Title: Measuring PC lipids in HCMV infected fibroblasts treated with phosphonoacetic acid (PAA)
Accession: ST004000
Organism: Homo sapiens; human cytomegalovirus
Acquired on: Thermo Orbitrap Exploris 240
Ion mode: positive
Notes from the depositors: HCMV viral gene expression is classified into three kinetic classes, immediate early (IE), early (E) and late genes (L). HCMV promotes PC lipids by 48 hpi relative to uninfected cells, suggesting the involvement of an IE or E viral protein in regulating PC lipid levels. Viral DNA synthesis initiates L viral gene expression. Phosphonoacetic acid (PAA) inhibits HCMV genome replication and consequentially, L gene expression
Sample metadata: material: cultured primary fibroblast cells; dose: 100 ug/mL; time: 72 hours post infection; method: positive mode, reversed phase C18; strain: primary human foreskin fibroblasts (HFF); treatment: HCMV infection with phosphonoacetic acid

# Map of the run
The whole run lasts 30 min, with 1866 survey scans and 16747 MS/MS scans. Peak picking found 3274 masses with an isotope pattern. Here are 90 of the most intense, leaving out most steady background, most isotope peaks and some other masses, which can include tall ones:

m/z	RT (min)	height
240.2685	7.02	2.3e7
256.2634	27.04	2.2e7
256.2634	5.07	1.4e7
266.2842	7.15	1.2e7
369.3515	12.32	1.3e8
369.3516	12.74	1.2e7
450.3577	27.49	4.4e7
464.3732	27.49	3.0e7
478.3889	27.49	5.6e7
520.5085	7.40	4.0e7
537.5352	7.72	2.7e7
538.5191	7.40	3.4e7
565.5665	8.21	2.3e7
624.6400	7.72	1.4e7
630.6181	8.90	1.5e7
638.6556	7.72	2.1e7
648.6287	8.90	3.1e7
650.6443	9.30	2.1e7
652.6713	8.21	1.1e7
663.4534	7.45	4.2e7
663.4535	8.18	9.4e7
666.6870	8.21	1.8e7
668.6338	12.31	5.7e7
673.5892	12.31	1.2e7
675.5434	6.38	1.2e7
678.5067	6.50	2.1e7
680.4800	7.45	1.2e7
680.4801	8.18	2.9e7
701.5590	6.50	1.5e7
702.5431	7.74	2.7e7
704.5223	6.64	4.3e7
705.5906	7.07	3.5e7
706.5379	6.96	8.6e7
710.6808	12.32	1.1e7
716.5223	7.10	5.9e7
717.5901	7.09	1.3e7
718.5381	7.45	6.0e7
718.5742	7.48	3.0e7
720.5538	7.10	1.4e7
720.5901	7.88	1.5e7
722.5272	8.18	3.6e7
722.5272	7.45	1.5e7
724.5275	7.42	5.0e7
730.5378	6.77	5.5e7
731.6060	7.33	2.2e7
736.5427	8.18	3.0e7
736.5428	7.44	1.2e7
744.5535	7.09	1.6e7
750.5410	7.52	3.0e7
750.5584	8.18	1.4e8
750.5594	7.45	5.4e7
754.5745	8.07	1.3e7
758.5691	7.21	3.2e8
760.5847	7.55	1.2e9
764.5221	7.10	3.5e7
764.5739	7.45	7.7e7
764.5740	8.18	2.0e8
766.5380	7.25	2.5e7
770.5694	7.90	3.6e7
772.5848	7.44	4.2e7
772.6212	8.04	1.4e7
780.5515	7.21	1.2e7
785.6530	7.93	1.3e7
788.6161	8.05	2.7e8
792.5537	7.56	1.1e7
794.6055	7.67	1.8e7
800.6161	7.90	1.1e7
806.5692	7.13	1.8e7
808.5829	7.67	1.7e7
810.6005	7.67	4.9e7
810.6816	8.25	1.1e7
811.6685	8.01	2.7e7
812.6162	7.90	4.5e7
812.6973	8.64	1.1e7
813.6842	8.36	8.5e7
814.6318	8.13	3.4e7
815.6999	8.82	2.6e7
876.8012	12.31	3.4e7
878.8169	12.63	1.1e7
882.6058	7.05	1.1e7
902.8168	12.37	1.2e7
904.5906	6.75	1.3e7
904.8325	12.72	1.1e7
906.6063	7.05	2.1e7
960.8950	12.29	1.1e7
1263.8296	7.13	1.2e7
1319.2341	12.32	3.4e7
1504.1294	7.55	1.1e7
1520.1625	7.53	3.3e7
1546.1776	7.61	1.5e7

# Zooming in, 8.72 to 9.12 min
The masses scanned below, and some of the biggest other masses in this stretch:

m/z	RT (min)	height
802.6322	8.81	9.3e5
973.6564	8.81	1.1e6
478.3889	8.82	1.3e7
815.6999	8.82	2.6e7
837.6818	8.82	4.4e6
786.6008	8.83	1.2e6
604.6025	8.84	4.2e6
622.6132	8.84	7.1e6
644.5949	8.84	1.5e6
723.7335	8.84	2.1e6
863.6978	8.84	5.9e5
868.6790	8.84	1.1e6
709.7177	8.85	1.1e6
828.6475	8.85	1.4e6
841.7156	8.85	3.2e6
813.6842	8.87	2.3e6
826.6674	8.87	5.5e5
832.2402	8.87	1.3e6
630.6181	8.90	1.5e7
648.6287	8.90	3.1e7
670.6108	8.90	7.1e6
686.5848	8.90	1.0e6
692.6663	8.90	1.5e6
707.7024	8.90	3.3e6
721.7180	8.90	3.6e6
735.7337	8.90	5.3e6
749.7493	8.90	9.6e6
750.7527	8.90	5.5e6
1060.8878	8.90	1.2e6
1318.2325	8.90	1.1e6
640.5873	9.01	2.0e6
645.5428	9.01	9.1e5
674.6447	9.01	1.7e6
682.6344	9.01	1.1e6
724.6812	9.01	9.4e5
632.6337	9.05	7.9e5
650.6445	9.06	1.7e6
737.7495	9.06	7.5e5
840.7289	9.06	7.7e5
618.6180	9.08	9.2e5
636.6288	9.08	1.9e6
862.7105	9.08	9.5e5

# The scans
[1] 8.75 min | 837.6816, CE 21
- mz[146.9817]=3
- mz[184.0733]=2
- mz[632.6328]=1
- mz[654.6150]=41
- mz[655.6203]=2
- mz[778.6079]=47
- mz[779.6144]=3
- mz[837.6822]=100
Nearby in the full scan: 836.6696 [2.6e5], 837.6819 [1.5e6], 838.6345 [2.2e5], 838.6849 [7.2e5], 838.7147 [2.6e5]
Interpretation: Composition C47H95N2NaO6P+; not identified further. (p = 0.94). Class: Sphingolipids.
Peak assignments:
  146.9817: C2H5NaO4P+
  654.6150: C42H81NNaO2+
  778.6079: C44H86NNaO6P+ (loss of C3H9N)
  837.6822: C47H95N2NaO6P+ (precursor)

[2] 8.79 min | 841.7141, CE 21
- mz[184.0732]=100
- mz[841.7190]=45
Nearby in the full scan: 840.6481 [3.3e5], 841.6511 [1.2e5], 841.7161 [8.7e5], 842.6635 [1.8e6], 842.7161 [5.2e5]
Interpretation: Fragments are those of a sphingomyelin. Mass fits SM 44:2;O2, C49H97N2O6P, as [M+H]+.
Peak assignments:
  184.0732: C5H15NO4P+
  841.7190: C49H98N2O6P+ (precursor)

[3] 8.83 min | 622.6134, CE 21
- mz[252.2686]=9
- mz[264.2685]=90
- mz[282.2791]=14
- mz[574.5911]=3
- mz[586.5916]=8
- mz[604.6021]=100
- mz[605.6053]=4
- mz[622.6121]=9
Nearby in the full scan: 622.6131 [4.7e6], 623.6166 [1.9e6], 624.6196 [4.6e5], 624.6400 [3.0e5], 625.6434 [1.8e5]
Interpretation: ceramide; Cer 18:1;O2/22:0; C40H79NO3; [M+H]+.
Peak assignments:
  252.2686: C17H34N+
  264.2685: C18H34N+
  282.2791: C18H36NO+
  586.5916: C40H76NO+ (loss of 2 H2O)
  604.6021: C40H78NO2+ (loss of H2O)
  622.6121: C40H80NO3+ (precursor)

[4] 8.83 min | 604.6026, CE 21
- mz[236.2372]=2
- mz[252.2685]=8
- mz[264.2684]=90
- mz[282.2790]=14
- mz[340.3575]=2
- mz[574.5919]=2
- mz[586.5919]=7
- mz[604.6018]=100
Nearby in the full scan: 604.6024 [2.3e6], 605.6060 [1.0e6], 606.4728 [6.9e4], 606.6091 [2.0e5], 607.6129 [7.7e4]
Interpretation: Comes out with scan 3, and together they fit one molecule, C40H79NO3, as [M+H]+ there and [M+H-H2O]+ here. The ion is then C40H78NO2+.
Peak assignments:
  252.2685: C17H34N+
  264.2684: C18H34N+
  282.2790: C18H36NO+
  586.5919: C40H76NO+ (loss of H2O)
  604.6018: C40H78NO2+ (precursor)

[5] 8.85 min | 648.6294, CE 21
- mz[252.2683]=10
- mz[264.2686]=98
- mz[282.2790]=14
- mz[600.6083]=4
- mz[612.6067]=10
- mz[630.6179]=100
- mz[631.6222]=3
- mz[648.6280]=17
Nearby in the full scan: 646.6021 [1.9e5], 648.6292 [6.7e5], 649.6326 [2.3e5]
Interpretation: Cer 18:1;O2/24:1, C42H81NO3, [M+H]+; ceramide by its class-specific fragments.
Peak assignments:
  252.2683: C17H34N+
  264.2686: C18H34N+
  282.2790: C18H36NO+
  612.6067: C42H78NO+ (loss of 2 H2O)
  630.6179: C42H80NO2+ (loss of H2O)
  648.6280: C42H82NO3+ (precursor)

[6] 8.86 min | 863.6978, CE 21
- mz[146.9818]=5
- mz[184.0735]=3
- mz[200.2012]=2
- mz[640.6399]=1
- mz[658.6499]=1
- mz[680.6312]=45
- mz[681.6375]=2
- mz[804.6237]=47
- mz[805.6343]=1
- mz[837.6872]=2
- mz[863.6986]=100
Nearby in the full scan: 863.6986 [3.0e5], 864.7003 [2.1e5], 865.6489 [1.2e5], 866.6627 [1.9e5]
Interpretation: Elutes with scan 2, and the two masses fit one molecule, C49H97N2O6P, as [M+H]+ there and [M+Na]+ here. The ion is then C49H97N2NaO6P+.
Peak assignments:
  146.9818: C2H5NaO4P+
  200.2012: C12H26NO+
  680.6312: C44H83NNaO2+
  804.6237: C46H88NNaO6P+ (loss of C3H9N)
  863.6986: C49H97N2NaO6P+ (precursor)

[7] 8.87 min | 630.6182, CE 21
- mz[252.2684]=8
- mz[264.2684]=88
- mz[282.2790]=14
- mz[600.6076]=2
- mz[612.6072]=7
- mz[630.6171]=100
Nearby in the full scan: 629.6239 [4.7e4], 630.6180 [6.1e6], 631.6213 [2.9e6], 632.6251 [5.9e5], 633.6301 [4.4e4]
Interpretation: Comes out with scan 5, and the two masses fit one molecule, C42H81NO3, as [M+H]+ there and [M+H-H2O]+ here. The ion is then C42H80NO2+.
Peak assignments:
  252.2684: C17H34N+
  264.2684: C18H34N+
  282.2790: C18H36NO+
  612.6072: C42H78NO+ (loss of H2O)
  630.6171: C42H80NO2+ (precursor)

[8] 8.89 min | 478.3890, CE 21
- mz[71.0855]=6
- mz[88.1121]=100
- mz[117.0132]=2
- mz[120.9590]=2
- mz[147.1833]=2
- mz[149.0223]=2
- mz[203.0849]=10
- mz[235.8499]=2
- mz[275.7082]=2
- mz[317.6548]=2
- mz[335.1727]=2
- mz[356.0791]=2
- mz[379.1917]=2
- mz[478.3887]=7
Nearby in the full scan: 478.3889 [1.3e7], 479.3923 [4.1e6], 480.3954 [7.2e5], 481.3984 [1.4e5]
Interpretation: Best ion formula, uncertain: C29H52NO4+. (p = 0.74).
Peak assignments:
  71.0855: C5H11+
  88.1121: C5H14N+
  478.3887: C29H52NO4+ (precursor)

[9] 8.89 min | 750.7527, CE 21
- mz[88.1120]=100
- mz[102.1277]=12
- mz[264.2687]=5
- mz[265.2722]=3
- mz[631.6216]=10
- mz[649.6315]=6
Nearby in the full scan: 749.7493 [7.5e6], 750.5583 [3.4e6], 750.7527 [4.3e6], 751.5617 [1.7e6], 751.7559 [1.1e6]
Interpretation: Unknown.

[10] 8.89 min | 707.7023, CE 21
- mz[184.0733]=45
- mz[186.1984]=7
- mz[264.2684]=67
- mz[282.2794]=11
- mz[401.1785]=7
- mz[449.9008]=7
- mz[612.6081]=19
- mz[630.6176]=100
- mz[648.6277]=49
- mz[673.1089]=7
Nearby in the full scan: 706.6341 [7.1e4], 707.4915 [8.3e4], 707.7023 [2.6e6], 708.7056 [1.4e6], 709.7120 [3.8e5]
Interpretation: Ranked ion formulas (unconfirmed): C45H91N2O3+, score 0.73. The first would be C45H90N2O3 as [M+H]+. If C45H91N2O3+: peaks explained: 648.6277 C42H82NO3+, 630.6176 C42H80NO2+, 612.6081 C42H78NO+, 282.2794 C18H36NO+, 264.2684 C18H34N+. Mass differences fit C3H9N to 648.6277.

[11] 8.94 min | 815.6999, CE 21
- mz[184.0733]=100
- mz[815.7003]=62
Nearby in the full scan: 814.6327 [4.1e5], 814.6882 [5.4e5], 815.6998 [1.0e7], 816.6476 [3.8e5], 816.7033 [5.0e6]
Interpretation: Likely formula C47H95N2O6P ([M+H]+, ion C47H96N2O6P+). (p = 0.95).
Peak assignments:
  184.0733: C5H15NO4P+
  815.7003: C47H96N2O6P+ (precursor)

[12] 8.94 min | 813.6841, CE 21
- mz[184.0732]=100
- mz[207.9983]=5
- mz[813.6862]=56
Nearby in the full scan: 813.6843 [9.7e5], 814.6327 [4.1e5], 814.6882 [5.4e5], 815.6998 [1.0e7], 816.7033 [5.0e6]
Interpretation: [M+H]+ of SM 42:2;O2, C47H93N2O6P (rule-based lipid annotation).
Peak assignments:
  184.0732: C5H15NO4P+
  813.6862: C47H94N2O6P+ (precursor)

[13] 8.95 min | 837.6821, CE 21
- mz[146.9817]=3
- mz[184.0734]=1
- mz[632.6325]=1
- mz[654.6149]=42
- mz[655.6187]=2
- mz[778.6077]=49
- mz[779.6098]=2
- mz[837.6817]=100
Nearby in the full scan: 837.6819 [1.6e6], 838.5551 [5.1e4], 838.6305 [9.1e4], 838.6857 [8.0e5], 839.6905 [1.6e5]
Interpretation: Comes out with scan 11, and together they fit one molecule, C47H95N2O6P, as [M+H]+ there and [M+Na]+ here. So this ion is probably C47H95N2NaO6P+.
Peak assignments:
  146.9817: C2H5NaO4P+
  654.6149: C42H81NNaO2+
  778.6077: C44H86NNaO6P+ (loss of C3H9N)
  837.6817: C47H95N2NaO6P+ (precursor)

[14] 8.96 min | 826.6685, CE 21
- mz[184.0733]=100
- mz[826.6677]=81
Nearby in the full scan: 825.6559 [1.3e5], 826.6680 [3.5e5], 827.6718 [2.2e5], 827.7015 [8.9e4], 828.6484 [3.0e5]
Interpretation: Probably PC O-40:3, C48H92NO7P, as [M+H]+. (p = 0.81).
Peak assignments:
  184.0733: C5H15NO4P+
  826.6677: C48H93NO7P+ (precursor)

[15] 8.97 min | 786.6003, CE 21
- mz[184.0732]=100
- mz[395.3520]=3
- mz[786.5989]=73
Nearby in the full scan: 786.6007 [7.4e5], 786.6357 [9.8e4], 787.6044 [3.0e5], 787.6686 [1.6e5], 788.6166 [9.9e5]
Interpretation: [M+H]+ of PC 36:2, C44H84NO8P (rule-based lipid annotation).
Peak assignments:
  184.0732: C5H15NO4P+
  786.5989: C44H85NO8P+ (precursor)

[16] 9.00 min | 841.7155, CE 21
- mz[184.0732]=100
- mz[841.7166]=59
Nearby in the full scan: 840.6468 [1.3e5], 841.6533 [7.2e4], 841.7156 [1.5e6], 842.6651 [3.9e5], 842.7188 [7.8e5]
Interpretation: [M+H]+ of SM 44:2;O2, C49H97N2O6P. (p = 1.00).
Peak assignments:
  184.0732: C5H15NO4P+
  841.7166: C49H98N2O6P+ (precursor)

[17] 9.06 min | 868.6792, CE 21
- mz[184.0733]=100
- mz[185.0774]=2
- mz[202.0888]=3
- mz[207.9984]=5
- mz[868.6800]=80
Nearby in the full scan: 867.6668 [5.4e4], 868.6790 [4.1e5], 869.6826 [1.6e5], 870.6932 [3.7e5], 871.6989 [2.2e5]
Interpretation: Fragments are those of a phosphatidylcholine. Mass fits PC 42:3, C50H94NO8P, as [M+H]+.
Peak assignments:
  184.0733: C5H15NO4P+
  868.6800: C50H95NO8P+ (precursor)

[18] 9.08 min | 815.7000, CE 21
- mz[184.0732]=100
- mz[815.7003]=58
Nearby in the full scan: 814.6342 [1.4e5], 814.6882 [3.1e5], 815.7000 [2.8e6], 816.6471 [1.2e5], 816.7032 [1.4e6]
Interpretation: Likely formula C47H95N2O6P ([M+H]+, ion C47H96N2O6P+). (p = 0.89).
Peak assignments:
  184.0732: C5H15NO4P+
  815.7003: C47H96N2O6P+ (precursor)

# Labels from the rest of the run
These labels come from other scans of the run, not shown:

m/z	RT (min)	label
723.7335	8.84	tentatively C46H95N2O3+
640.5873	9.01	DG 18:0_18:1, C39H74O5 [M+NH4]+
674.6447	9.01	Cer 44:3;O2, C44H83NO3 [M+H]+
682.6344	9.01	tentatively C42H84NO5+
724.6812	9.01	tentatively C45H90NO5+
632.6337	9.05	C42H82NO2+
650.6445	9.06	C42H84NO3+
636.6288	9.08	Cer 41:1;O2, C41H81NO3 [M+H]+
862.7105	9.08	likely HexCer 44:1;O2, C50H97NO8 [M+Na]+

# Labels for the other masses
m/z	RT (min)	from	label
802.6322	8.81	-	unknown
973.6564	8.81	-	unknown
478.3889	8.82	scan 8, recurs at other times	tentatively C29H52NO4+ (perhaps background, or a peak's tail)
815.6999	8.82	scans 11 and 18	probably C47H95N2O6P [M+H]+
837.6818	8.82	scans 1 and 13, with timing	probably [M+Na]+ of the molecule that gives 815.6999 (C47H95N2O6P)
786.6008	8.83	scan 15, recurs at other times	PC 36:2, C44H84NO8P [M+H]+ (perhaps background, or a peak's tail)
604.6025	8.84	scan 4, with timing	probably [M+H-H2O]+ of the molecule that gives 622.6132 (Cer 18:1;O2/22:0)
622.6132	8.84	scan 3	Cer 18:1;O2/22:0, C40H79NO3 [M+H]+
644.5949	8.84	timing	probably [M+Na]+ of the molecule that gives 622.6132 (Cer 18:1;O2/22:0)
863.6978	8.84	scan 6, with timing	probably [M+Na]+ of the molecule that gives 841.7156 (SM 44:2;O2)
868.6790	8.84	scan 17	PC 42:3, C50H94NO8P [M+H]+
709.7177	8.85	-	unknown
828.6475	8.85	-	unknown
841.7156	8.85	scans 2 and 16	SM 44:2;O2, C49H97N2O6P [M+H]+
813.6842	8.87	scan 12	SM 42:2;O2, C47H93N2O6P [M+H]+
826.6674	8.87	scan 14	likely PC O-40:3, C48H92NO7P [M+H]+
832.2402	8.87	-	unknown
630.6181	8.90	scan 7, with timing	probably [M+H-H2O]+ of the molecule that gives 648.6287 (Cer 18:1;O2/24:1)
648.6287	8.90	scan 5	Cer 18:1;O2/24:1, C42H81NO3 [M+H]+
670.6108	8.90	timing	probably [M+Na]+ of the molecule that gives 648.6287 (Cer 18:1;O2/24:1)
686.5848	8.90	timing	probably [M+K]+ of the molecule that gives 648.6287 (Cer 18:1;O2/24:1)
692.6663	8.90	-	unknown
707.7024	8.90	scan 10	unknown
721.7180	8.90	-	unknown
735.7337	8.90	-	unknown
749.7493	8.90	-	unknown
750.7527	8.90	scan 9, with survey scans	probably an isotope peak of 749.7493
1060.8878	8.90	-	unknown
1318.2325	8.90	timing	probably [2M+Na]+ of the molecule that gives 648.6287 (Cer 18:1;O2/24:1)
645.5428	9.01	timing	probably [M+Na]+ of the molecule that gives 640.5873 (DG 18:0_18:1)
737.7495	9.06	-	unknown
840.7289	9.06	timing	probably [M+H]+ of the molecule that gives 862.7105 (likely HexCer 44:1;O2)
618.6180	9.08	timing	probably [M+H-H2O]+ of the molecule that gives 636.6288 (Cer 41:1;O2)

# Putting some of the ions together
- At 8.82 min, 2 masses probably come from one molecule, C47H95N2O6P: 815.6999 [M+H]+ and 837.6818 [M+Na]+.
- At 8.84 min, 3 masses probably come from one molecule, Cer 18:1;O2/22:0 (C40H79NO3): 622.6132 [M+H]+, 644.5949 [M+Na]+ and 604.6025 [M+H-H2O]+.
- At 8.85 min, 2 masses probably come from one molecule, SM 44:2;O2 (C49H97N2O6P): 841.7156 [M+H]+ and 863.6978 [M+Na]+.
- At 8.90 min, 5 masses probably come from one molecule, Cer 18:1;O2/24:1 (C42H81NO3): 648.6287 [M+H]+, 670.6108 [M+Na]+, 686.5848 [M+K]+, 630.6181 [M+H-H2O]+ and 1318.2325 [2M+Na]+.
- At 9.01 min, 2 masses probably come from one molecule, DG 18:0_18:1 (C39H74O5): 640.5873 [M+NH4]+ and 645.5428 [M+Na]+.
- At 9.08 min, 2 masses probably come from one molecule, Cer 41:1;O2 (C41H81NO3): 636.6288 [M+H]+ and 618.6180 [M+H-H2O]+.
- At 9.08 min, 2 masses probably come from one molecule, likely HexCer 44:1;O2 (C50H97NO8): 862.7105 [M+Na]+ and 840.7289 [M+H]+.